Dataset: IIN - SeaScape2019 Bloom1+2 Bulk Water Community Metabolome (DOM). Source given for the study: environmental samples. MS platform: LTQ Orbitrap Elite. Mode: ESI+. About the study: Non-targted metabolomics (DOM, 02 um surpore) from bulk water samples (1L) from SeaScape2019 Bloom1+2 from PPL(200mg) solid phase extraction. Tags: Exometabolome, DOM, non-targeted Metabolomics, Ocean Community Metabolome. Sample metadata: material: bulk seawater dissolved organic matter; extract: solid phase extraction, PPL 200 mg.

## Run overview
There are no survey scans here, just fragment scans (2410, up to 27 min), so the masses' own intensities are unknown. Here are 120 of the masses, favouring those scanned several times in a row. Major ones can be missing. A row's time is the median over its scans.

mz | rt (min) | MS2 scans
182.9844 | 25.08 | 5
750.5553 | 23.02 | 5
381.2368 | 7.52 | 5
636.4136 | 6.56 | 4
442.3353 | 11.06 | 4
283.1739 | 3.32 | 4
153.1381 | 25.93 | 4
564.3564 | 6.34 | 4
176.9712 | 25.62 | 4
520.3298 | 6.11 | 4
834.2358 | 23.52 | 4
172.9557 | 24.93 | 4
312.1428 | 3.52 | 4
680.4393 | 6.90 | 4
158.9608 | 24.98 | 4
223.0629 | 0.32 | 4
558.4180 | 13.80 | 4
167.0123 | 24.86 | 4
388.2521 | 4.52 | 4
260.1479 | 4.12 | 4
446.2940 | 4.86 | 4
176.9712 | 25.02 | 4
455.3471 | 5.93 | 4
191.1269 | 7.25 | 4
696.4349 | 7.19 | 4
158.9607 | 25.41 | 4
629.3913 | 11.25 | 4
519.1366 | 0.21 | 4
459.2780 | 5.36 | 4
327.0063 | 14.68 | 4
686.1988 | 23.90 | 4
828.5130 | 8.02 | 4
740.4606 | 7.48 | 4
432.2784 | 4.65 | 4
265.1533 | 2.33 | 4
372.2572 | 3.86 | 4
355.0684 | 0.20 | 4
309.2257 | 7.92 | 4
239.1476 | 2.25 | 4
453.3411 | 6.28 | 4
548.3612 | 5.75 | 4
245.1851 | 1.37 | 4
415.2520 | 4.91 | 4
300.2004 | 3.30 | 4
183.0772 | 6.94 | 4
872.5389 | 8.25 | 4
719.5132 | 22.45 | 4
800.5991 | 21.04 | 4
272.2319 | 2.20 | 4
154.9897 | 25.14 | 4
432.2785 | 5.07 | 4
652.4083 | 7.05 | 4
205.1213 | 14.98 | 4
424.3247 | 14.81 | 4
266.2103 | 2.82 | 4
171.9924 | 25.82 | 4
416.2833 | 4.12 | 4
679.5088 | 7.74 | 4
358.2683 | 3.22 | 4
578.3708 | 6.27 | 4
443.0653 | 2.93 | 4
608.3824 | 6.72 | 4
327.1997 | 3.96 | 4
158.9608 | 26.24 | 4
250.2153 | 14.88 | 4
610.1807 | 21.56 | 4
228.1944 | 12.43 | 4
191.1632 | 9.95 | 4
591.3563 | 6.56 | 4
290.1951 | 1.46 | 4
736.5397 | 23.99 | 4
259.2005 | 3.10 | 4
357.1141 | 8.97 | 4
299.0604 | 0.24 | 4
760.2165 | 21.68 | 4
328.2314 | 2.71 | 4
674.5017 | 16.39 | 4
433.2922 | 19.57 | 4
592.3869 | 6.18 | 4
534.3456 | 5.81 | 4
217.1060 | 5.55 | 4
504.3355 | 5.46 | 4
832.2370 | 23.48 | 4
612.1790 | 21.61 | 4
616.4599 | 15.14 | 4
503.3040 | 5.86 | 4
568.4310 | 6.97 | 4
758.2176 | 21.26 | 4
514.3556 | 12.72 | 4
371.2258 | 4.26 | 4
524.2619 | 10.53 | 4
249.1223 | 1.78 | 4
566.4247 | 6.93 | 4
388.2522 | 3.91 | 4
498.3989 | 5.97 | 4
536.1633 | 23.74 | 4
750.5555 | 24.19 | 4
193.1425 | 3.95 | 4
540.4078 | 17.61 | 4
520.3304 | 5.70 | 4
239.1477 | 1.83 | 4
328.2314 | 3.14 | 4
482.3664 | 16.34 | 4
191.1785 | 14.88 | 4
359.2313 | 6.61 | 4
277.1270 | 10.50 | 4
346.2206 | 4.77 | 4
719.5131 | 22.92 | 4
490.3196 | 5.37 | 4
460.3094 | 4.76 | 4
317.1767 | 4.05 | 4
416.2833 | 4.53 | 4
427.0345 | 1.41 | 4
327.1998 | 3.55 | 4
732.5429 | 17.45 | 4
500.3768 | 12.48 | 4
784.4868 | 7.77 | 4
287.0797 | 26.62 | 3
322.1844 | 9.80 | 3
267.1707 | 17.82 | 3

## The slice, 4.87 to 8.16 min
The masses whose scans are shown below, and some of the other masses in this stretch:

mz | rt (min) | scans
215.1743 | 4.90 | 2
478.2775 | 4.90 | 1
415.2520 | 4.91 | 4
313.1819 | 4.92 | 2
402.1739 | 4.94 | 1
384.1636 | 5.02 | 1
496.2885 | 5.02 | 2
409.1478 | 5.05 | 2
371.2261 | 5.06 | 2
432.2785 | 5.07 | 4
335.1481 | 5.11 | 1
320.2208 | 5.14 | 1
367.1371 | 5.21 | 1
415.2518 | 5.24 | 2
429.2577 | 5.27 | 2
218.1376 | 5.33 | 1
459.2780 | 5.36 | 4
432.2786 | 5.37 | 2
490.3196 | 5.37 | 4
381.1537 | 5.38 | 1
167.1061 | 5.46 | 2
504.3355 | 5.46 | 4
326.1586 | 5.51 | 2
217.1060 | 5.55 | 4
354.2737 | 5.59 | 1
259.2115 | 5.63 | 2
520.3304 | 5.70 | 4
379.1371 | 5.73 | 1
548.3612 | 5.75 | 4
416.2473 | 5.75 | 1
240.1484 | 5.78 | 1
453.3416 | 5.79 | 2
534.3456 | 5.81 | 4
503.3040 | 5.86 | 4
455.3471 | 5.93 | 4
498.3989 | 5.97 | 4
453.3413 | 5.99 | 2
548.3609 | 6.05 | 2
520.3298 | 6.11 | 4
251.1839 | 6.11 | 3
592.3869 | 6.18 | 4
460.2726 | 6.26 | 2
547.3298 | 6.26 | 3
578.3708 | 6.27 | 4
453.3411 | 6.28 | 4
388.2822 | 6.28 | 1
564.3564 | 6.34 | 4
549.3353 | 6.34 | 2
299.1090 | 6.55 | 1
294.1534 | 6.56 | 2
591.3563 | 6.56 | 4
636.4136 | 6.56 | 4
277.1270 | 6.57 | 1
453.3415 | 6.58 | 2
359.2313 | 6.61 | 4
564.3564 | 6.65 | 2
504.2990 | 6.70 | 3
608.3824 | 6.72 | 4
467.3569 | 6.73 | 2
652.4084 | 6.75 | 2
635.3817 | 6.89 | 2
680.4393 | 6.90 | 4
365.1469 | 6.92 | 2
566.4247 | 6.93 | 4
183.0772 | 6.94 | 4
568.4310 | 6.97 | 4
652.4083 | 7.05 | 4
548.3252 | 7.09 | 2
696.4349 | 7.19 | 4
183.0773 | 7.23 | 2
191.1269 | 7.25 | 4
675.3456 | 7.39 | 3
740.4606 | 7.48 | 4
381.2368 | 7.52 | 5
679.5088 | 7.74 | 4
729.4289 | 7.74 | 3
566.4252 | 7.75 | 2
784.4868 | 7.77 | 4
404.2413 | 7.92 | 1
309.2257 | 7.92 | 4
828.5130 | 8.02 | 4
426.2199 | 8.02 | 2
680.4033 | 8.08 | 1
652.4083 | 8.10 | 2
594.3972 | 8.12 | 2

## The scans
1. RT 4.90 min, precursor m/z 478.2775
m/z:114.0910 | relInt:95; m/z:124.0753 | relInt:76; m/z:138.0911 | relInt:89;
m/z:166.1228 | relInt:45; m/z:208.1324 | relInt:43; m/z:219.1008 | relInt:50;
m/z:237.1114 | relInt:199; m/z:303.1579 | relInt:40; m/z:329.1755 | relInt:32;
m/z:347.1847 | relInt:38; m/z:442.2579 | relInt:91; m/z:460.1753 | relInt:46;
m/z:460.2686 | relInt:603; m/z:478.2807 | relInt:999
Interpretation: Composition C26H40NO7+; not identified further.
Fragment ions: m/z 114.0910 C6H12NO+ | m/z 124.0753 C7H10NO+ | m/z 138.0911 C8H12NO+ | m/z 166.1228 C10H16NO+ | m/z 208.1324 C12H18NO2+ | m/z 219.1008 C13H15O3+ | m/z 237.1114 C13H17O4+ | m/z 303.1579 C18H23O4+ | m/z 347.1847 C20H27O5+ | m/z 442.2579 C26H36NO5+ loss of 2 H2O | m/z 460.2686 C26H38NO6+ loss of H2O | m/z 478.2807 C26H40NO7+ precursor

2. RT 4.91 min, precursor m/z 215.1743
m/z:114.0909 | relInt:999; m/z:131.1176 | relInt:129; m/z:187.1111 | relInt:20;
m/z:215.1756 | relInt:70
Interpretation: Ion C11H23N2O2+, likely [M+H]+ of C11H22N2O2; structure open.
Fragment ions: m/z 114.0909 C6H12NO+ | m/z 131.1176 C6H15N2O+ loss of C5H8O | m/z 215.1756 C11H23N2O2+ precursor
Structure candidates for C11H22N2O2 [M+H]+, most likely first: 6-(pentanoylamino)hexanamide, CCCCC(=O)NCCCCCC(N)=O: 0.43 | not listed: 0.57

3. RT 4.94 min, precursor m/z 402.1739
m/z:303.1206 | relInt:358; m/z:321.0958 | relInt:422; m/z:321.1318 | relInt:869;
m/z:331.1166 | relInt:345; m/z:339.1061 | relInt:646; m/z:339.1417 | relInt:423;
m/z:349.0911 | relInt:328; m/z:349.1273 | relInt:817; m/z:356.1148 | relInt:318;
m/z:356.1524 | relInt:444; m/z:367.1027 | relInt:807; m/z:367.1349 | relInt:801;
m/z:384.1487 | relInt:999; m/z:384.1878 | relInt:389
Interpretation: Tentative composition C18H28NO9+. Another ion of the same compound would help confirm this.

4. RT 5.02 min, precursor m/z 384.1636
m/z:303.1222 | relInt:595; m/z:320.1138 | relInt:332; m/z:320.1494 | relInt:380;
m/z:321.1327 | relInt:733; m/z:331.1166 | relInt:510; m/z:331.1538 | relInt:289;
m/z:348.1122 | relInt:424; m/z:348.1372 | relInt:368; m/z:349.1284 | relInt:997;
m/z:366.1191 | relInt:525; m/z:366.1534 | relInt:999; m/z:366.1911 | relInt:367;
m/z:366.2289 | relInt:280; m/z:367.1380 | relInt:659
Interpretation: Composition C18H26NO8+; not identified further.
Fragment ions: m/z 303.1222 C17H19O5+ | m/z 320.1494 C17H22NO5+ loss of CH2O2 + H2O | m/z 321.1327 C17H21O6+ loss of CH5NO2 | m/z 331.1166 C18H19O6+ loss of 2 H2O + NH3 | m/z 349.1284 C18H21O7+ loss of H2O + NH3 | m/z 366.1534 C18H24NO7+ loss of H2O | m/z 367.1380 C18H23O8+ loss of NH3

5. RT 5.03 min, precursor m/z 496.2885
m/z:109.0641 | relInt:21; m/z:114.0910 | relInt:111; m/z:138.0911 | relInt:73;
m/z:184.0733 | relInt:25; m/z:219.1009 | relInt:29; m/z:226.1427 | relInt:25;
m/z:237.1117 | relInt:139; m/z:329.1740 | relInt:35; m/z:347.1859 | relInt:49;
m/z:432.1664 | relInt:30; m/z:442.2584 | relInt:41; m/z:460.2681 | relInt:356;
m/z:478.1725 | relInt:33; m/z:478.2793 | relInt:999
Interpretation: Composition C26H42NO8+; not identified further.
Fragment ions: m/z 114.0910 C6H12NO+ | m/z 138.0911 C8H12NO+ | m/z 237.1117 C13H17O4+ | m/z 442.2584 C26H36NO5+ loss of 3 H2O | m/z 460.2681 C26H38NO6+ loss of 2 H2O | m/z 478.2793 C26H40NO7+ loss of H2O

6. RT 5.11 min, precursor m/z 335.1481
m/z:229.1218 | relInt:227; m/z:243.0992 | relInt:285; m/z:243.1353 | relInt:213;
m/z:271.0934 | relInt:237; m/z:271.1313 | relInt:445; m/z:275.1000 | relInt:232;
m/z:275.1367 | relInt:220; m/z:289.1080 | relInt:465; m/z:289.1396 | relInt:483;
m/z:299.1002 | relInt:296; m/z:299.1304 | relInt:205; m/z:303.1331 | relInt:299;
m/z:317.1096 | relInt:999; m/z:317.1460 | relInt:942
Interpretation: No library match. No confident formula. Losses from the precursor: C2H6O to 289.1080.

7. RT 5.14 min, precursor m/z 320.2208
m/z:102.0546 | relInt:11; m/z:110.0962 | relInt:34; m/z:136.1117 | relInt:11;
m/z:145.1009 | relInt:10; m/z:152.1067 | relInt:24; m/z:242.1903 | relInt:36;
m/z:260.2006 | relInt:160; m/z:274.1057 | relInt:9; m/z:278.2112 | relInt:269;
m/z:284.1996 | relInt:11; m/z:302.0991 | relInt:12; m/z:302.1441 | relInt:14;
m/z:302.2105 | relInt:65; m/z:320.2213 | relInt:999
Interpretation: Composition C19H30NO3+; not identified further.
Fragment ions: m/z 102.0546 C4H8NO2+ | m/z 110.0962 C7H12N+ | m/z 152.1067 C9H14NO+ | m/z 242.1903 C17H24N+ loss of C2H6O3 | m/z 260.2006 C17H26NO+ loss of C2H4O2 | m/z 278.2112 C17H28NO2+ loss of C2H2O | m/z 284.1996 C19H26NO+ loss of 2 H2O | m/z 302.2105 C19H28NO2+ loss of H2O | m/z 320.2213 C19H30NO3+ precursor

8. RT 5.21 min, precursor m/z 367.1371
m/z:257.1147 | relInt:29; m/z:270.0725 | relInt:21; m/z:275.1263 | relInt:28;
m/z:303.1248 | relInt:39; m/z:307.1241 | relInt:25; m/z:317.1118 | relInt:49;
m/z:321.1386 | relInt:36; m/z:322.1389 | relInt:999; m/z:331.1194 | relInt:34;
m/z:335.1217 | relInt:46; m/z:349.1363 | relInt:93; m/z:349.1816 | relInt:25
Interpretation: Ion C18H23O8+, likely [M+H]+ of C18H22O8; structure open. This scan alone may not settle the call.
Fragment ions: m/z 322.1389 C17H22O6+•

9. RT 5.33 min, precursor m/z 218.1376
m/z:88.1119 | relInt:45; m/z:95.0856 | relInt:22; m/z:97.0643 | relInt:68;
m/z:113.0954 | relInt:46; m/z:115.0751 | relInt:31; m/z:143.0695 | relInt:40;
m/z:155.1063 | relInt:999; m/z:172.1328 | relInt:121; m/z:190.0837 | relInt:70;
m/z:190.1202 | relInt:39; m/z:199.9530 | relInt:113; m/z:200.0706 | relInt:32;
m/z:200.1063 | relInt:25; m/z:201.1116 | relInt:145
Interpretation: Composition C10H20NO4+; not identified further.
Fragment ions: m/z 88.1119 C5H14N+ | m/z 97.0643 C6H9O+ | m/z 113.0954 C7H13O+ | m/z 143.0695 C7H11O3+ loss of C3H9NO | m/z 155.1063 C9H15O2+ loss of CH5NO2 | m/z 172.1328 C9H18NO2+ loss of CH2O2 | m/z 201.1116 C10H17O4+ loss of NH3

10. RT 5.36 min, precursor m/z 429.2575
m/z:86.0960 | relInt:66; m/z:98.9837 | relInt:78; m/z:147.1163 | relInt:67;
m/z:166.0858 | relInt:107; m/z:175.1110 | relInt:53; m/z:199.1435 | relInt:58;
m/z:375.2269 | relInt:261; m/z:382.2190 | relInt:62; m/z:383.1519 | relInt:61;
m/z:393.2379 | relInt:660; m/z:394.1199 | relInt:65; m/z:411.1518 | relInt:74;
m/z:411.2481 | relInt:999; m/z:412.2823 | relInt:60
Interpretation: Ion C21H37N2O7+, likely [M+H]+ of C21H36N2O7; structure open.
Fragment ions: m/z 86.0960 C5H12N+ | m/z 147.1163 C11H15+ | m/z 166.0858 C9H12NO2+ | m/z 175.1110 C12H15O+ | m/z 199.1435 C10H19N2O2+ | m/z 375.2269 C21H31N2O4+ loss of 3 H2O | m/z 393.2379 C21H33N2O5+ loss of 2 H2O | m/z 411.2481 C21H35N2O6+ loss of H2O

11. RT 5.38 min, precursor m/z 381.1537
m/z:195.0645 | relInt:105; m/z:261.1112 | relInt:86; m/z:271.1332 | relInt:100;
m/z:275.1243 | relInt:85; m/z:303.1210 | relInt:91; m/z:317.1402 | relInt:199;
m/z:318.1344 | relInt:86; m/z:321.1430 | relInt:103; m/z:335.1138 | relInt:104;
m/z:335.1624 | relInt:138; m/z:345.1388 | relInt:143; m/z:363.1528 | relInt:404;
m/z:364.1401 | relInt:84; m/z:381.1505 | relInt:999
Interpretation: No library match. No confident formula. Losses from the precursor: C2H6O to 335.1138.

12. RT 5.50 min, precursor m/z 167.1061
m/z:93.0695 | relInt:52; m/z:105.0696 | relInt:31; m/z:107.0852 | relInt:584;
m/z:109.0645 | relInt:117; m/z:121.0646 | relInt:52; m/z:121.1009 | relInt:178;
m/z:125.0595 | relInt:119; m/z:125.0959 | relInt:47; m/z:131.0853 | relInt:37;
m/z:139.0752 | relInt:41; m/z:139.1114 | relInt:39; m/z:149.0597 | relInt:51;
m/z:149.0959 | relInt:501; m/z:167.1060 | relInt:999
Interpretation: Composition C10H15O2+; not identified further.
Fragment ions: m/z 93.0695 C7H9+ loss of C3H6O2 | m/z 105.0696 C8H9+ loss of C2H6O2 | m/z 107.0852 C8H11+ loss of C2H4O2 | m/z 109.0645 C7H9O+ loss of C3H6O | m/z 121.0646 C8H9O+ loss of C2H6O | m/z 121.1009 C9H13+ loss of CH2O2 | m/z 125.0595 C7H9O2+ loss of C3H6 | m/z 125.0959 C8H13O+ loss of C2H2O | m/z 131.0853 C10H11+ loss of 2 H2O | m/z 139.0752 C8H11O2+ loss of C2H4 | m/z 139.1114 C9H15O+ loss of CO | m/z 149.0959 C10H13O+ loss of H2O | m/z 167.1060 C10H15O2+ precursor

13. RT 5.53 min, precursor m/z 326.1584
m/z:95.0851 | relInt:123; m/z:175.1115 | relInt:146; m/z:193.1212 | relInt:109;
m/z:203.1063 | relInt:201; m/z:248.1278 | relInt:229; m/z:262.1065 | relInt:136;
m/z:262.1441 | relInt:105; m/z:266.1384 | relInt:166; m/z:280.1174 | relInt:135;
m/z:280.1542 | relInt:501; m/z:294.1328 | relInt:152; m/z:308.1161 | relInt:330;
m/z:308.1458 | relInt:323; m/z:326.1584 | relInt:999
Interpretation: Ion C16H24NO6+, likely [M+H]+ of C16H23NO6; structure open.
Fragment ions: m/z 95.0851 C7H11+ | m/z 175.1115 C12H15O+ | m/z 193.1212 C12H17O2+ | m/z 203.1063 C13H15O2+ | m/z 248.1278 C14H18NO3+ loss of C2H6O3 | m/z 262.1065 C14H16NO4+ | m/z 266.1384 C14H20NO4+ loss of C2H4O2 | m/z 280.1174 C14H18NO5+ loss of C2H6O | m/z 280.1542 C15H22NO4+ loss of CH2O2 | m/z 294.1328 C15H20NO5+ loss of CH4O | m/z 326.1584 C16H24NO6+ precursor

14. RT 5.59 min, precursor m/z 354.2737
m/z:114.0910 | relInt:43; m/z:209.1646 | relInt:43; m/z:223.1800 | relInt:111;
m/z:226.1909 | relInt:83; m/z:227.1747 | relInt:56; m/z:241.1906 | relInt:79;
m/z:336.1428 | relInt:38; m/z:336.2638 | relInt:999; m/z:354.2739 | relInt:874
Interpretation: Ion C19H36N3O3+, likely [M+H]+ of C19H35N3O3; structure open.
Fragment ions: m/z 114.0910 C6H12NO+ | m/z 209.1646 C12H21N2O+ | m/z 223.1800 C13H23N2O+ | m/z 226.1909 C12H24N3O+ | m/z 227.1747 C12H23N2O2+ | m/z 241.1906 C13H25N2O2+ | m/z 336.2638 C19H34N3O2+ loss of H2O | m/z 354.2739 C19H36N3O3+ precursor

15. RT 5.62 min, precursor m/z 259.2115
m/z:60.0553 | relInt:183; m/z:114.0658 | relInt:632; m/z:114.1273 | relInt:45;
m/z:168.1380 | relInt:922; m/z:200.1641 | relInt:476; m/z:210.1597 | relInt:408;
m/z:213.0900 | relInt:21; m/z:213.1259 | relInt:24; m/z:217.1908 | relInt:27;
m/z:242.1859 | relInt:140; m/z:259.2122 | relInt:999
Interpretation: Ion C12H27N4O2+, likely [M+H]+ of C12H26N4O2; structure open.
Fragment ions: m/z 114.0658 C4H8N3O+ | m/z 114.1273 C7H16N+ | m/z 168.1380 C10H18NO+ loss of C2H9N3O | m/z 200.1641 C11H22NO2+ loss of CH5N3 | m/z 210.1597 C11H20N3O+ | m/z 242.1859 C12H24N3O2+ loss of NH3 | m/z 259.2122 C12H27N4O2+ precursor

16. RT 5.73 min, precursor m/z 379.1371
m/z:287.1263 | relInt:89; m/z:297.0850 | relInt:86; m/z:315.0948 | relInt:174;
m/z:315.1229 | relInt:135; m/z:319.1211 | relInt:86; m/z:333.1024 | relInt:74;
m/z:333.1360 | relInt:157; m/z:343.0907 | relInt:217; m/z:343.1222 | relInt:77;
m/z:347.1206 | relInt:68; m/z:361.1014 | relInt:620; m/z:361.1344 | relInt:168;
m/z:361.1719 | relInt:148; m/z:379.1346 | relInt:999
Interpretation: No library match. No confident formula. Losses from the precursor: CH2O2 + H2O to 315.1229.

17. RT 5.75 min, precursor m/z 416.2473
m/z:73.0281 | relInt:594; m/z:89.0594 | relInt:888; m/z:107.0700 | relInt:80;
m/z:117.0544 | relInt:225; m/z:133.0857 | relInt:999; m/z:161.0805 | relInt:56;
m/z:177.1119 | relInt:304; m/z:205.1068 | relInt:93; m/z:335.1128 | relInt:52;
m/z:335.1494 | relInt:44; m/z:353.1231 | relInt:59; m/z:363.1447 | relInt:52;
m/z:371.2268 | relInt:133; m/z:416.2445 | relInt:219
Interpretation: Ion C17H38NO10+, likely [M+NH4]+ of C17H34O10; structure open.
Fragment ions: m/z 73.0281 C3H5O2+ | m/z 89.0594 C4H9O2+ | m/z 107.0700 C4H11O3+ | m/z 117.0544 C5H9O3+ | m/z 133.0857 C6H13O3+ | m/z 161.0805 C7H13O4+ | m/z 177.1119 C8H17O4+ | m/z 205.1068 C9H17O5+ | m/z 371.2268 C16H35O9+ loss of CH3NO | m/z 416.2445 C17H38NO10+ precursor
Structure candidates for C17H34O10 [M+NH4]+, most likely first: O=C(O)CCOCCOCCOCCOCCOCCOCCOCCO: 0.07 | O=COCCOCCOCCOCCOCCOCCOCCOCCO (in silico): 0.06 | not listed: 0.87

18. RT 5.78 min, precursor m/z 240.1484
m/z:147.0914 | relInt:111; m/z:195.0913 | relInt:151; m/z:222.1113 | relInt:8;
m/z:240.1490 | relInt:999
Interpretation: Ion C15H18N3+, likely [M+H]+ of C15H17N3; structure open.
Fragment ions: m/z 147.0914 C9H11N2+ loss of C6H7N | m/z 195.0913 C13H11N2+ loss of C2H7N | m/z 240.1490 C15H18N3+ precursor
Structure candidates for C15H17N3 [M+H]+, most likely first: 1,1-dimethyl-2,3-diphenylguanidine, CN(C)C(=Nc1ccccc1)Nc1ccccc1: 0.43 | not listed: 0.57

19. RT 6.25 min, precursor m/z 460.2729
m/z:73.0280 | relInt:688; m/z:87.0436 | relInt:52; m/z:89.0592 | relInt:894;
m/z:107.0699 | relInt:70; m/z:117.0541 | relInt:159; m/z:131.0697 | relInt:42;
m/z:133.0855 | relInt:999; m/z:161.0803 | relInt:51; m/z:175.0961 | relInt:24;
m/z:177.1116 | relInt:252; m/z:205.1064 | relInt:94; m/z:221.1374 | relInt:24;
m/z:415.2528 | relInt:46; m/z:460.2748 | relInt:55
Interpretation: Ion C19H42NO11+, likely [M+NH4]+ of C19H38O11; structure open. Likely class: Carboxylic acids and derivatives.
Fragment ions: m/z 73.0280 C3H5O2+ | m/z 87.0436 C4H7O2+ | m/z 89.0592 C4H9O2+ | m/z 107.0699 C4H11O3+ | m/z 117.0541 C5H9O3+ | m/z 131.0697 C6H11O3+ | m/z 133.0855 C6H13O3+ | m/z 161.0803 C7H13O4+ | m/z 177.1116 C8H17O4+ | m/z 205.1064 C9H17O5+ | m/z 415.2528 C18H39O10+ loss of CH3NO | m/z 460.2748 C19H42NO11+ precursor
Structure candidates for C19H38O11 [M+NH4]+, most likely first: O=COCCOCCOCCOCCOCCOCCOCCOCCOCCO (in silico): 0.21 | not listed: 0.79

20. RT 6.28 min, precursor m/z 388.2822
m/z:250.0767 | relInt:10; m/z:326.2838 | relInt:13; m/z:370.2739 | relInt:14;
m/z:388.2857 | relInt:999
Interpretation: Composition C24H38NO3+; not identified further.
Fragment ions: m/z 326.2838 C23H36N+ loss of CH2O3 | m/z 370.2739 C24H36NO2+ loss of H2O | m/z 388.2857 C24H38NO3+ precursor
Structure candidates for C24H37NO3 [M+H]+, most likely first: COc1c(CCCCCCCCCCCC(C)(C)O)[nH]c2ccccc2c1=O: 0.14 | COC(=O)CCC12C3C4CCC1(C)CC1(O)CCC5(CCCC52)C1N3CC4C: 0.04 | not listed: 0.82

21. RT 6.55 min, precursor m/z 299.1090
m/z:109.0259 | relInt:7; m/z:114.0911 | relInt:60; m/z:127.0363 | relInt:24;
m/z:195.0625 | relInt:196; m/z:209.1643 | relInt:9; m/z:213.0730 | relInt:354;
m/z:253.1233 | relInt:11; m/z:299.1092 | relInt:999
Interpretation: [M+Na]+ of C12H20O7, probably 3R-[3R-(3R-Hydroxybutyryloxy)-butyryloxy)buteric acid, CC(O)CC(=O)OC(C)CC(=O)OC(C)CC(=O)O.
Fragment ions: m/z 127.0363 C4H8NaO3+ | m/z 195.0625 C8H12NaO4+ | m/z 213.0730 C8H14NaO5+ loss of C4H6O2 | m/z 299.1092 C12H20NaO7+ precursor
Structure candidates for C12H20O7 [M+Na]+, most likely first: 3R-[3R-(3R-Hydroxybutyryloxy)-butyryloxy)buteric acid, CC(O)CC(=O)OC(C)CC(=O)OC(C)CC(=O)O: 0.70 | not listed: 0.30

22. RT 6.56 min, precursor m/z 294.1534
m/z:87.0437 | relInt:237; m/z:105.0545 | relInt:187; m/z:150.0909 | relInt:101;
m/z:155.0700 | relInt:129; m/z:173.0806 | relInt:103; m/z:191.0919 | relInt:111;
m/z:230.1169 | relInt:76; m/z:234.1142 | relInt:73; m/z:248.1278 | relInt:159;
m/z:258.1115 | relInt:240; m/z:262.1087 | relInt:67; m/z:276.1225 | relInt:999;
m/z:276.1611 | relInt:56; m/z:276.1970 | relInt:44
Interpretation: Comes out with scan 21, and together they fit one molecule, C12H20O7, as [M+Na]+ there and [M+NH4]+ here. The ion is then C12H24NO7+.

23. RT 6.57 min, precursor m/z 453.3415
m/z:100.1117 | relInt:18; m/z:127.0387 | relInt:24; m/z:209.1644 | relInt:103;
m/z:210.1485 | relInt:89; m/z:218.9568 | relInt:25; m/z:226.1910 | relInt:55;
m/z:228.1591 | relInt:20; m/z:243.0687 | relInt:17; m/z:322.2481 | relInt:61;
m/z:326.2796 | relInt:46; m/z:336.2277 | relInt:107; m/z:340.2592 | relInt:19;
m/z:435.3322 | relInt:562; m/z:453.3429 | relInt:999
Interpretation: [M+H]+ of C24H44N4O4; best candidate, uncertain: O=C1CCCCC(=O)NCCCCCCNC(=O)CCCCC(=O)NCCCCCCN1.
Fragment ions: m/z 127.0387 C6H7O3+ | m/z 209.1644 C12H21N2O+ | m/z 210.1485 C12H20NO2+ | m/z 226.1910 C12H24N3O+ | m/z 322.2481 C18H32N3O2+ | m/z 326.2796 C18H36N3O2+ | m/z 336.2277 C18H30N3O3+ | m/z 435.3322 C24H43N4O3+ loss of H2O | m/z 453.3429 C24H45N4O4+ precursor
Structure candidates for C24H44N4O4 [M+H]+, most likely first: O=C1CCCCC(=O)NCCCCCCNC(=O)CCCCC(=O)NCCCCCCN1: 0.62 | O=C1CCCCCNC(=O)CCCCCNC(=O)CCCCCNC(=O)CCCCCN1: 0.08 | not listed: 0.30

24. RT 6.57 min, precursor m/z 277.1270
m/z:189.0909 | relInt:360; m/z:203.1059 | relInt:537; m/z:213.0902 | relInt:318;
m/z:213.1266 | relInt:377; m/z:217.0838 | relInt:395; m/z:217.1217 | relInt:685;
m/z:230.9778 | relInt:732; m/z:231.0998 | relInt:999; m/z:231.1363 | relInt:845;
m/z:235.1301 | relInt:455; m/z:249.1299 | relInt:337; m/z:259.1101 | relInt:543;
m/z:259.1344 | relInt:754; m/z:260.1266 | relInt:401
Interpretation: Appears at about the same time as scan 21, and the two masses fit one molecule, C12H20O7, as [M+Na]+ there and [M+H]+ here. So this ion is probably C12H21O7+.

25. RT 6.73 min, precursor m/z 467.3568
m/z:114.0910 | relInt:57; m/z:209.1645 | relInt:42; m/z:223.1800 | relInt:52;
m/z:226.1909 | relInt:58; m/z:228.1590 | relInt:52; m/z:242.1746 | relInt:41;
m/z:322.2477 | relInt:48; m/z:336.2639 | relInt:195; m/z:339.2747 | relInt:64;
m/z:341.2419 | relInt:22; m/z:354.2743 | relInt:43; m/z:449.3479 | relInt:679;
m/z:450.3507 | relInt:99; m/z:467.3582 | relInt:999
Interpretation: Ion C25H47N4O4+, likely [M+H]+ of C25H46N4O4; structure open.
Fragment ions: m/z 114.0910 C6H12NO+ | m/z 209.1645 C12H21N2O+ | m/z 223.1800 C13H23N2O+ | m/z 226.1909 C12H24N3O+ | m/z 228.1590 C12H22NO3+ | m/z 242.1746 C13H24NO3+ | m/z 322.2477 C18H32N3O2+ | m/z 336.2639 C19H34N3O2+ | m/z 339.2747 C18H35N4O2+ | m/z 354.2743 C19H36N3O3+ | m/z 449.3479 C25H45N4O3+ loss of H2O | m/z 467.3582 C25H47N4O4+ precursor
Structure candidates for C25H46N4O4 [M+H]+, most likely first: O=C1CCCCCCNC(=O)CCCCCNC(=O)CCCCCNC(=O)CCCCCN1 (in silico): 0.18 | not listed: 0.82

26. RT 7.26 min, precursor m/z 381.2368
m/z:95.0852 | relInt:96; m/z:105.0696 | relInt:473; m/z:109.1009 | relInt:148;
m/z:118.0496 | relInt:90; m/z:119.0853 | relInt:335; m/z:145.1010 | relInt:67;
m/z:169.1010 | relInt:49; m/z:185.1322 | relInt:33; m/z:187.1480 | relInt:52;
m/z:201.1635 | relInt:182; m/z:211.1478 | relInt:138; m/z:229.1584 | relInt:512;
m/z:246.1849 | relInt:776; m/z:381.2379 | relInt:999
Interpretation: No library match. Ranked ion formulas (unconfirmed): C20H33N2O5+, score 0.64. The first would be C20H32N2O5 as [M+H]+. Under C20H33N2O5+: fragments: 246.1849 C16H24NO+, 229.1584 C16H21O+, 201.1635 C15H21+, 187.1480 C14H19+, 185.1322 C14H17+, 169.1010 C13H13+, 145.1010 C11H13+, 119.0853 C9H11+, 118.0496 C4H8NO3+, 109.1009 C8H13+, 105.0696 C8H9+, 95.0852 C7H11+.

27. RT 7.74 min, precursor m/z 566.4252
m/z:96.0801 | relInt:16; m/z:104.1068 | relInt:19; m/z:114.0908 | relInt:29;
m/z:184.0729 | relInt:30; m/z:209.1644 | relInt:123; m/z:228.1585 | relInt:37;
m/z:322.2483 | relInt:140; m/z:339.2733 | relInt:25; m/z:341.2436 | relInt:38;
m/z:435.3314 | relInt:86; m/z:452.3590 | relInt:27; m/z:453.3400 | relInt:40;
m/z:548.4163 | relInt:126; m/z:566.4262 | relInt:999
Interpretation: [M+H]+ of C30H55N5O5; best candidate, uncertain: O=C1CCCCCNC(=O)CCCCCNC(=O)CCCCCNC(=O)CCCCCNC(=O)CCCCCN1.
Fragment ions: m/z 96.0801 C6H10N+ | m/z 104.1068 C5H14NO+ | m/z 114.0908 C6H12NO+ | m/z 209.1644 C12H21N2O+ | m/z 228.1585 C12H22NO3+ | m/z 322.2483 C18H32N3O2+ | m/z 339.2733 C18H35N4O2+ | m/z 341.2436 C18H33N2O4+ | m/z 435.3314 C24H43N4O3+ | m/z 452.3590 C24H46N5O3+ | m/z 548.4163 C30H54N5O4+ loss of H2O | m/z 566.4262 C30H56N5O5+ precursor
Structure candidates for C30H55N5O5 [M+H]+, most likely first: O=C1CCCCCNC(=O)CCCCCNC(=O)CCCCCNC(=O)CCCCCNC(=O)CCCCCN1: 0.56 | not listed: 0.44

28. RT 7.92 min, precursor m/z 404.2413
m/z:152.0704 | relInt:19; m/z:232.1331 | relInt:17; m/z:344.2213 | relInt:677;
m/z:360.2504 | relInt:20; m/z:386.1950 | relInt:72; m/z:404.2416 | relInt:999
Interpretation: Tentative composition C23H34NO5+.
Fragment ions: m/z 344.2213 C21H30NO3+ loss of C2H4O2 | m/z 404.2416 C23H34NO5+ precursor

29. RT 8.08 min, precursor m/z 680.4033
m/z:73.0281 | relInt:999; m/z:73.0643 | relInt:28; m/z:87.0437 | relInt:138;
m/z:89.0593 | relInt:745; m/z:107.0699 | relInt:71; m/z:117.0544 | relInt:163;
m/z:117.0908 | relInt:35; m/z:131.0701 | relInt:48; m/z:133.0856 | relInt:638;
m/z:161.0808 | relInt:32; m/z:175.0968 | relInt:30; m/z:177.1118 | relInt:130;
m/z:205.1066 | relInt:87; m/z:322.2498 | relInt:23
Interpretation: Ion C29H62NO16+, likely [M+NH4]+ of C29H58O16; structure open.
Fragment ions: m/z 73.0281 C3H5O2+ | m/z 87.0437 C4H7O2+ | m/z 89.0593 C4H9O2+ | m/z 107.0699 C4H11O3+ | m/z 117.0544 C5H9O3+ | m/z 131.0701 C6H11O3+ | m/z 133.0856 C6H13O3+ | m/z 177.1118 C8H17O4+ | m/z 205.1066 C9H17O5+
Structure candidates for C29H58O16 [M+NH4]+, most likely first: O=COCCOCCOCCOCCOCCOCCOCCOCCOCCOCCOCCOCCOCCOCCO (in silico): 0.18 | O=C(O)CCOCCOCCOCCOCCOCCOCCOCCOCCOCCOCCOCCOCCOCCO: 0.07 | COC(=O)COCCOCCOCCOCCOCCOCCOCCOCCOCCOCCOCCOCCOCCO: 0.04 | not listed: 0.71

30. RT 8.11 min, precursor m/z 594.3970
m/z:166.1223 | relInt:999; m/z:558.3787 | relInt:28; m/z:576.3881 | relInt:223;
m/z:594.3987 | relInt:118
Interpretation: Composition C33H56NO8+; not identified further.
Fragment ions: m/z 166.1223 C10H16NO+ | m/z 576.3881 C33H54NO7+ loss of H2O | m/z 594.3987 C33H56NO8+ precursor

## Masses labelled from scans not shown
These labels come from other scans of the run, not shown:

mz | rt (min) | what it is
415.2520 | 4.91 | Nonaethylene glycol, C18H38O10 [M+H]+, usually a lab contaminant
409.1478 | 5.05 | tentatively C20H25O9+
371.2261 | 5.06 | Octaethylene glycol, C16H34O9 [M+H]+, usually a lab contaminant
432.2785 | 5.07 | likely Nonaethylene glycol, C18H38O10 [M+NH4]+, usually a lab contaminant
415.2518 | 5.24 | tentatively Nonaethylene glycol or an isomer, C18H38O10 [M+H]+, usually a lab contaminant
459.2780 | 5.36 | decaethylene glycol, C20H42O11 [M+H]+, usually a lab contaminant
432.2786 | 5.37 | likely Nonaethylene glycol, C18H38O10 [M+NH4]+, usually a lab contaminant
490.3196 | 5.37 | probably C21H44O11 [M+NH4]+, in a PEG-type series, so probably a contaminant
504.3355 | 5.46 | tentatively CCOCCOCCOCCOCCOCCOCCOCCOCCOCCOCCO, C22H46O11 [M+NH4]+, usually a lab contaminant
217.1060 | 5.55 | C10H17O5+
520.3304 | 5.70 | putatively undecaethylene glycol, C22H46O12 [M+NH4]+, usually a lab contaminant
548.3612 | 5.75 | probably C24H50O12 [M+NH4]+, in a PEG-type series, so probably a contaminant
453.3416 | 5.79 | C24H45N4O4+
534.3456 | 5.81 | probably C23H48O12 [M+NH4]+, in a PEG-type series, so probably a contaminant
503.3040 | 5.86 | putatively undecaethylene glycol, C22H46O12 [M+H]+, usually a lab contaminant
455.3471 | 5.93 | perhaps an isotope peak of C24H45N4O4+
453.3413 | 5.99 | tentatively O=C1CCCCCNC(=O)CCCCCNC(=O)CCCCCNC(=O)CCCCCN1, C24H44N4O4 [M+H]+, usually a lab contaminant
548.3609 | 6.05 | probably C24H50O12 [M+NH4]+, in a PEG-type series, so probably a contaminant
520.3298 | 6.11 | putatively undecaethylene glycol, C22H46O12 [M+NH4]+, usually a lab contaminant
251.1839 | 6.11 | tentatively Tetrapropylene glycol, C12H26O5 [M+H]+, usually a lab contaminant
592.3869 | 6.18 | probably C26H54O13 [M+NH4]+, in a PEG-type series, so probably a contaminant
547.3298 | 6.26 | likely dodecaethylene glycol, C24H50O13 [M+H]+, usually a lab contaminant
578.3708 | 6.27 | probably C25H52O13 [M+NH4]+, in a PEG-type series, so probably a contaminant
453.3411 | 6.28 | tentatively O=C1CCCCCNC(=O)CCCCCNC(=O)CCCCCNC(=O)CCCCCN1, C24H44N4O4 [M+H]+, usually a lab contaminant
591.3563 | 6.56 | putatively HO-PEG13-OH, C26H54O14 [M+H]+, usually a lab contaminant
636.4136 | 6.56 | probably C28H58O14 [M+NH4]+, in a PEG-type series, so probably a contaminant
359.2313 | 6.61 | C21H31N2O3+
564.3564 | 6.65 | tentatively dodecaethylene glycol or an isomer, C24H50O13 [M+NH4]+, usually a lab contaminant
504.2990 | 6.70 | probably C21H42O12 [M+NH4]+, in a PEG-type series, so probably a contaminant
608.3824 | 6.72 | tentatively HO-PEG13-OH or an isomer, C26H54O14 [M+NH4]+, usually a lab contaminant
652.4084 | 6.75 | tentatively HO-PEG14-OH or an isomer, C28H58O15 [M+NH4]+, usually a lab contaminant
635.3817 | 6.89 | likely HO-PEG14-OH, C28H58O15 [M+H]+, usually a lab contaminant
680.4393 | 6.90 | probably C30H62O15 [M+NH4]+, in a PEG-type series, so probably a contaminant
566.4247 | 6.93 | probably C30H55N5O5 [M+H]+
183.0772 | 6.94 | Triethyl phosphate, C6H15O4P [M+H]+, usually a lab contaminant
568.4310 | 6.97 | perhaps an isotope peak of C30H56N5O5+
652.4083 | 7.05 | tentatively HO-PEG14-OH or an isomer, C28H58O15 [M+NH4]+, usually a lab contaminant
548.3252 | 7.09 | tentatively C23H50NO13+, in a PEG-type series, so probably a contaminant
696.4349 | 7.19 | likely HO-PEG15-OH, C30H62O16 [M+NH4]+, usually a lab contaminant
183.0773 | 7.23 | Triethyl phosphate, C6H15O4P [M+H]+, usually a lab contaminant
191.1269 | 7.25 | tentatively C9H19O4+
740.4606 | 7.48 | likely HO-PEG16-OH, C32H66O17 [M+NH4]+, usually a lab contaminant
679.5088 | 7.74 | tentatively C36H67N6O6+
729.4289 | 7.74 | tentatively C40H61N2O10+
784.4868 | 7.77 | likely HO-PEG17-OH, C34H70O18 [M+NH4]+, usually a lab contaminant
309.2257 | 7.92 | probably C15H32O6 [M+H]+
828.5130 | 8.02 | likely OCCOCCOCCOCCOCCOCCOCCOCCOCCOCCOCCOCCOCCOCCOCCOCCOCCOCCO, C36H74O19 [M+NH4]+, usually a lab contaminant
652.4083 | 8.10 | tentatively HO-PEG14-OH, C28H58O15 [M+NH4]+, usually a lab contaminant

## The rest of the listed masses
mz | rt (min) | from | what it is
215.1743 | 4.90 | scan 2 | probably C11H22N2O2 [M+H]+
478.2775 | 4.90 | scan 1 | C26H40NO7+
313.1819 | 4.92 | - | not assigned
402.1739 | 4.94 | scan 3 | tentatively C18H28NO9+
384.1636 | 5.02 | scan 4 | C18H26NO8+
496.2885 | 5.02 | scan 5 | C26H42NO8+
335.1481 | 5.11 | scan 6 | not assigned
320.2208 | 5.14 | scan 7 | C19H30NO3+
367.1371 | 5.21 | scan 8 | probably C18H22O8 [M+H]+
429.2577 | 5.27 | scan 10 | probably C21H36N2O7 [M+H]+
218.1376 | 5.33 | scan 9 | C10H20NO4+
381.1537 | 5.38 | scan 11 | not assigned
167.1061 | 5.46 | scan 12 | C10H15O2+
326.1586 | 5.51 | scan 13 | probably C16H23NO6 [M+H]+
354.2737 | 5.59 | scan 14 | probably C19H35N3O3 [M+H]+
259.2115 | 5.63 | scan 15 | probably C12H26N4O2 [M+H]+
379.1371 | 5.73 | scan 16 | not assigned
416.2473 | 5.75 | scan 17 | probably C17H34O10 [M+NH4]+, in a PEG-type series, so probably a contaminant
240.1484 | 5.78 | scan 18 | probably C15H17N3 [M+H]+
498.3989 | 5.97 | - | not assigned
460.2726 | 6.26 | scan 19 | probably C19H38O11 [M+NH4]+, in a PEG-type series, so probably a contaminant
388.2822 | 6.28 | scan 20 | C24H38NO3+
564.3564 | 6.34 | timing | probably [M+NH4]+ of the molecule that gives 547.3298 (likely dodecaethylene glycol), usually a lab contaminant
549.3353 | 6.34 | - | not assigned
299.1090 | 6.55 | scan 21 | likely 3R-[3R-(3R-Hydroxybutyryloxy)-butyryloxy)buteric acid, C12H20O7 [M+Na]+
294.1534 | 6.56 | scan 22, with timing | probably [M+NH4]+ of the molecule that gives 299.1090 (C12H20O7)
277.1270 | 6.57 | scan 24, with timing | probably [M+H]+ of the molecule that gives 299.1090 (C12H20O7)
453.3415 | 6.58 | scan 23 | tentatively O=C1CCCCC(=O)NCCCCCCNC(=O)CCCCC(=O)NCCCCCCN1, C24H44N4O4 [M+H]+, usually a lab contaminant
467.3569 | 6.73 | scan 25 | probably C25H46N4O4 [M+H]+
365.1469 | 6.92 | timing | probably [2M+H]+ of the molecule that gives 183.0772 (Triethyl phosphate), usually a lab contaminant
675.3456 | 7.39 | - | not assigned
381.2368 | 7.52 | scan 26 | not assigned
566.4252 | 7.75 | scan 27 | tentatively O=C1CCCCCNC(=O)CCCCCNC(=O)CCCCCNC(=O)CCCCCNC(=O)CCCCCN1, C30H55N5O5 [M+H]+, usually a lab contaminant
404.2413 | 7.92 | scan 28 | tentatively C23H34NO5+
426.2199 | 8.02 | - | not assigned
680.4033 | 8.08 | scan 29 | probably C29H58O16 [M+NH4]+, in a PEG-type series, so probably a contaminant
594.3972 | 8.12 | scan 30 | C33H56NO8+

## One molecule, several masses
- At 6.26 min, 2 masses probably come from one molecule, likely dodecaethylene glycol (C24H50O13), usually a lab contaminant: 547.3298 [M+H]+ and 564.3564 [M+NH4]+.
- At 6.55 min, 3 masses probably come from one molecule, likely 3R-[3R-(3R-Hydroxybutyryloxy)-butyryloxy)buteric acid (C12H20O7): 299.1090 [M+Na]+, 277.1270 [M+H]+ and 294.1534 [M+NH4]+.
- At 6.94 min, 2 masses probably come from one molecule, Triethyl phosphate (C6H15O4P), usually a lab contaminant: 183.0772 [M+H]+ and 365.1469 [2M+H]+.